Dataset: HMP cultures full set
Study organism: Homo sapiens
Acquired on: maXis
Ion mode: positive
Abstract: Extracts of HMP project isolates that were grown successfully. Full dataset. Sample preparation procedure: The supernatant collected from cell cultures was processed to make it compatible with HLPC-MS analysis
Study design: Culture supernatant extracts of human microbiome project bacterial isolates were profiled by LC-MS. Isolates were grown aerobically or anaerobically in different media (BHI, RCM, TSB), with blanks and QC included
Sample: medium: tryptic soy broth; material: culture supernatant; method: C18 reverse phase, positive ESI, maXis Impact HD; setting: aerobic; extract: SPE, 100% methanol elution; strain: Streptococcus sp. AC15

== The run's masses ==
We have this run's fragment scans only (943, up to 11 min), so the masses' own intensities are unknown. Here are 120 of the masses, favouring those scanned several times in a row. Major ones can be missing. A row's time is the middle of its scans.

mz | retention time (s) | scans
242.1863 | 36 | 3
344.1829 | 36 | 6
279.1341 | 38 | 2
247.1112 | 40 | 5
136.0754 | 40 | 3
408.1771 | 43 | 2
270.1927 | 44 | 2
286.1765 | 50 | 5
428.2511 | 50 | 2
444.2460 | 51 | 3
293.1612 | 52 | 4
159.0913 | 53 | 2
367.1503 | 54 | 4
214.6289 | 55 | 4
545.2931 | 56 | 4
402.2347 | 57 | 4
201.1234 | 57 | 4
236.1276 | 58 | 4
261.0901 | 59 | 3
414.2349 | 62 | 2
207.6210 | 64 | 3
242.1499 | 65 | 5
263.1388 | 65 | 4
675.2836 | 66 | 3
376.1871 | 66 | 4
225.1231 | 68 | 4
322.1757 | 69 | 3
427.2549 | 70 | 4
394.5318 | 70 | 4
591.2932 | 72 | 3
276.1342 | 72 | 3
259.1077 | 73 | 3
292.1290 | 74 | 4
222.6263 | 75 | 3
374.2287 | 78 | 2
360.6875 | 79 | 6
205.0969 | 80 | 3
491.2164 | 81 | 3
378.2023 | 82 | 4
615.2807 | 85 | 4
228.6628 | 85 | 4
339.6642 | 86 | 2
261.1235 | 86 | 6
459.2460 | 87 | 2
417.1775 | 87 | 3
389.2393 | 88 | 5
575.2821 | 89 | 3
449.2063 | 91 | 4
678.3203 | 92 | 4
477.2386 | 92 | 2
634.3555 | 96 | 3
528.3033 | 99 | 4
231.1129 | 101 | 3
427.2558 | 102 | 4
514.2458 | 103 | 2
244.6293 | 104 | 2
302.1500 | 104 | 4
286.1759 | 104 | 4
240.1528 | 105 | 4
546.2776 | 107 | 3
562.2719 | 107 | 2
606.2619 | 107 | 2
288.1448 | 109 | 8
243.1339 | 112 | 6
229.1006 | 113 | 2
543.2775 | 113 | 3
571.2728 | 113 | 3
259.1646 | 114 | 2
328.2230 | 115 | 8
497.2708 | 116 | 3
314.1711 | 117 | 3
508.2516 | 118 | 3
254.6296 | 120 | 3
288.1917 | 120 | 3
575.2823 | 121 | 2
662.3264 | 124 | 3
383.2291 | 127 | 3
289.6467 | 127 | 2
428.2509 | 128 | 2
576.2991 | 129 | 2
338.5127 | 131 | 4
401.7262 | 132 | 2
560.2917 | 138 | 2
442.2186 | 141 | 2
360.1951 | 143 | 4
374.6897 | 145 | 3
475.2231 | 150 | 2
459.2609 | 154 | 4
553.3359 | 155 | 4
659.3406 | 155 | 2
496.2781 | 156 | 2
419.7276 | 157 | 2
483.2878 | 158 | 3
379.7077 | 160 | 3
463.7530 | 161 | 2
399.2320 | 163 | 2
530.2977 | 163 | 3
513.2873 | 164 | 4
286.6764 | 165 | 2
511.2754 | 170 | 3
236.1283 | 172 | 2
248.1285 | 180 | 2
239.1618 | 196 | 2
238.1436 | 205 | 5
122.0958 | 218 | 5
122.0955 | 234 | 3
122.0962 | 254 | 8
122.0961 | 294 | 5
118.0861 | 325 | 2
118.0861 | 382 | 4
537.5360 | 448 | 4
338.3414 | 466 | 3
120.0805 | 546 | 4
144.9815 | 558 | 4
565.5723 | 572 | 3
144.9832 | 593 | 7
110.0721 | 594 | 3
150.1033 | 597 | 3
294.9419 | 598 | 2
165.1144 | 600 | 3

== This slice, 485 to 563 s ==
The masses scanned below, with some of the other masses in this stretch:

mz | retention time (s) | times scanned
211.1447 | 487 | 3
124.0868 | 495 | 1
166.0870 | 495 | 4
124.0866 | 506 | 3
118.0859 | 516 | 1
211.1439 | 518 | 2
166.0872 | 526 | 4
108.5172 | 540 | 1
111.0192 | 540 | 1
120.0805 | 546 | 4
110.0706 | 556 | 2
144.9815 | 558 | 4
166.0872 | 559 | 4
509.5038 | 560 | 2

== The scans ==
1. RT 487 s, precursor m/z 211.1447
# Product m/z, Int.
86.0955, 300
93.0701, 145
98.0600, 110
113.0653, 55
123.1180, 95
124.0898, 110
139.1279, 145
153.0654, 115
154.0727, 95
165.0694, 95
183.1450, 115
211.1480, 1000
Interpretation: Fragments with one fitting formula: 93.0701 C7H9+, 86.0955 C5H12N+. Commonly read as 86.0955 (leucine or isoleucine immonium), though other structures fit.

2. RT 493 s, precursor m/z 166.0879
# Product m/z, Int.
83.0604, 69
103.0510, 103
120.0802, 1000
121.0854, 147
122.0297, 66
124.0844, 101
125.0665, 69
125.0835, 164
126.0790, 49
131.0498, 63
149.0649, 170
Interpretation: No confident match or formula.

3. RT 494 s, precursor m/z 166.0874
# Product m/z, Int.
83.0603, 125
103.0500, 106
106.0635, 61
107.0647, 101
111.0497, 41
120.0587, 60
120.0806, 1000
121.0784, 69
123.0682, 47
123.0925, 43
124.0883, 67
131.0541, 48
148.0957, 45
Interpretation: Likely Phenylalanine, NC(Cc1ccccc1)C(=O)O (C9H11NO2, [M+H]+). Estimated probability 0.86. Likely class: Carboxylic acids and derivatives. This scan alone may not settle the call.
Candidates for C9H11NO2 [M+H]+, with the chance of each:
- Phenylalanine, NC(Cc1ccccc1)C(=O)O, p=0.86
- not listed, p=0.14

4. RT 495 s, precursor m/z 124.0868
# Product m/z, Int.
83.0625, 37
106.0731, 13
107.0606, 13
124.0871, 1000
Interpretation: Composition C6H10N3+; not identified further.

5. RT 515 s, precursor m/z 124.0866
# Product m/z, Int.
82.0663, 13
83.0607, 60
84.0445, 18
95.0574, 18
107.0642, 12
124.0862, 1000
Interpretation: Composition C6H10N3+; not identified further.

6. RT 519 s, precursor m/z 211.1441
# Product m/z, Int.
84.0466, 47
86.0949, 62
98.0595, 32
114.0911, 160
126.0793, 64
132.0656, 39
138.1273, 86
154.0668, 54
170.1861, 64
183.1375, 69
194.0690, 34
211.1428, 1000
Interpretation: Tentatively Cyclo(proline-leucine), CC(C)CC1NC(=O)C2CCCN2C1=O or a related isomer (C11H18N2O2, [M+H]+).

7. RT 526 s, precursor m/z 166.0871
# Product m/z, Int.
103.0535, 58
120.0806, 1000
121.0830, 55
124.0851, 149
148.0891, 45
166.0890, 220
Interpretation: Tentatively Phenylalanine, NC(Cc1ccccc1)C(=O)O (C9H11NO2, [M+H]+). This scan alone may not settle the call. Estimated probability 0.64.
Candidates for C9H11NO2 [M+H]+, with the chance of each:
- Phenylalanine, NC(Cc1ccccc1)C(=O)O, p=0.64
- not listed, p=0.36
Fragment ions:
- 103.0535 C8H7+

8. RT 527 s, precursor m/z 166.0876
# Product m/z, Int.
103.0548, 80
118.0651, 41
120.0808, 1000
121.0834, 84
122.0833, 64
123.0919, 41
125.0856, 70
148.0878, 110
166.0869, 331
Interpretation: Ion C9H12NO2+, likely [M+H]+ of C9H11NO2; structure open. This scan alone may not settle the call. Estimated probability 0.72.
Candidates, with the chance of each:
- Cinnamic acid, O=C(O)C=Cc1ccccc1 as [M+NH4]+, p=0.11
- Phenylalanine, NC(Cc1ccccc1)C(=O)O as [M+H]+, p=0.03
- not listed, p=0.86
Fragment ions:
- 103.0548 C8H7+
- 118.0651 C8H8N+
- 166.0869 precursor

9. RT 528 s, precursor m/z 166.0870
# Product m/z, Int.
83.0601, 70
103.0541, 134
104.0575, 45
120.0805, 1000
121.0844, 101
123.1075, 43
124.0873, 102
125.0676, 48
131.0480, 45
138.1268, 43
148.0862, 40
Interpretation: Tentatively Phenylalanine, NC(Cc1ccccc1)C(=O)O (C9H11NO2, [M+H]+). This scan alone may not settle the call. Estimated probability 0.60.
Candidates for C9H11NO2 [M+H]+, with the chance of each:
- Phenylalanine, NC(Cc1ccccc1)C(=O)O, p=0.60
- not listed, p=0.40
Fragment ions:
- 103.0541 C8H7+
- 131.0480 C9H7O+

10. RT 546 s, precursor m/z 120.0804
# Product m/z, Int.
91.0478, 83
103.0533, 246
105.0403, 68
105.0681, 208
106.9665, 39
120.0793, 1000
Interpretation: Composition C8H10N+; not identified further. This scan alone may not settle the call.

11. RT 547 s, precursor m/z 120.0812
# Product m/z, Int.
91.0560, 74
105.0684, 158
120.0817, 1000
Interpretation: Composition C8H10N+; not identified further. This scan alone may not settle the call.

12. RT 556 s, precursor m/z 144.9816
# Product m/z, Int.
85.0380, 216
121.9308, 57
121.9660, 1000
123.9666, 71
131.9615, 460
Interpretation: Reads as inorganic or metal-containing ion. Estimated probability 0.80.

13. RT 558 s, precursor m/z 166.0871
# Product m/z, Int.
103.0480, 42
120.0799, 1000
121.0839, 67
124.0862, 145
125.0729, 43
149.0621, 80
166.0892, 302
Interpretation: Likely Phenylalanine, NC(Cc1ccccc1)C(=O)O (C9H11NO2, [M+H]+). Estimated probability 0.82. Likely class: Carboxylic acids and derivatives. This scan alone may not settle the call.
Candidates for C9H11NO2 [M+H]+, with the chance of each:
- Phenylalanine, NC(Cc1ccccc1)C(=O)O, p=0.82
- not listed, p=0.18

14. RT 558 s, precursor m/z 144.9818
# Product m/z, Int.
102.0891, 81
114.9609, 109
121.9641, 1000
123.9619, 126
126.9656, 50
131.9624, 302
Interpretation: Reads as inorganic or metal-containing ion. Estimated probability 0.80.

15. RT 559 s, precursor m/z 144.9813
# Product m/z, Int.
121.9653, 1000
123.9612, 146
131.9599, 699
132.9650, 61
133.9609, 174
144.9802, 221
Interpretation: Reads as inorganic or metal-containing ion. Estimated probability 0.80.

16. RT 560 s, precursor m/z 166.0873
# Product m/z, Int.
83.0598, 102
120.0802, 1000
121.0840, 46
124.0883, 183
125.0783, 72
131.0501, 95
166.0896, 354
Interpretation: Likely Phenylalanine, NC(Cc1ccccc1)C(=O)O (C9H11NO2, [M+H]+). Estimated probability 0.79. Likely class: Carboxylic acids and derivatives. This scan alone may not settle the call.
Candidates for C9H11NO2 [M+H]+, with the chance of each:
- Phenylalanine, NC(Cc1ccccc1)C(=O)O, p=0.79
- not listed, p=0.21
Fragment ions:
- 131.0501 C9H7O+

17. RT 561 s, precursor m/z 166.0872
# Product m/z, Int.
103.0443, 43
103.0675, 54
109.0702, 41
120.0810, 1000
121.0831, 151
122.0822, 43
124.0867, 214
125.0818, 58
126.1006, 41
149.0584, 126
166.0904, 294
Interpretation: Likely Phenylalanine, NC(Cc1ccccc1)C(=O)O (C9H11NO2, [M+H]+). Estimated probability 0.79. Likely class: Carboxylic acids and derivatives. This scan alone may not settle the call.
Candidates for C9H11NO2 [M+H]+, with the chance of each:
- Phenylalanine, NC(Cc1ccccc1)C(=O)O, p=0.79
- not listed, p=0.21
Fragment ions:
- 149.0584 C9H9O2+

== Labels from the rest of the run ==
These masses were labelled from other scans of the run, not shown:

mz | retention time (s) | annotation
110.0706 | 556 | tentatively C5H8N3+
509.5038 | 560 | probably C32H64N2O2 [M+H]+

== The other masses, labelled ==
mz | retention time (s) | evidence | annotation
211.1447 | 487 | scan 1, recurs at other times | unknown (perhaps background, or a peak's tail)
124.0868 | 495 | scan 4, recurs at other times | probably C6H10N3+ (perhaps background, or a peak's tail)
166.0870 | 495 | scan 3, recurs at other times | likely Phenylalanine, C9H11NO2 [M+H]+ (perhaps background, or a peak's tail)
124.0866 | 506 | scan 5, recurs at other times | probably C6H10N3+ (perhaps background, or a peak's tail)
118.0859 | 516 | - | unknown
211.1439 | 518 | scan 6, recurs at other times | tentatively Cyclo(proline-leucine) or an isomer, C11H18N2O2 [M+H]+ (perhaps background, or a peak's tail)
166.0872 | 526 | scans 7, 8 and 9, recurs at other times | tentatively Phenylalanine, C9H11NO2 [M+H]+ (perhaps background, or a peak's tail)
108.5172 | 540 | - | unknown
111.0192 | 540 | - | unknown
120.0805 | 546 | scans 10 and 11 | probably C8H10N+
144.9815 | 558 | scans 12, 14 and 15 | probably an inorganic or metal-containing ion
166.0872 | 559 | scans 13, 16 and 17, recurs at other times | likely Phenylalanine, C9H11NO2 [M+H]+ (perhaps background, or a peak's tail)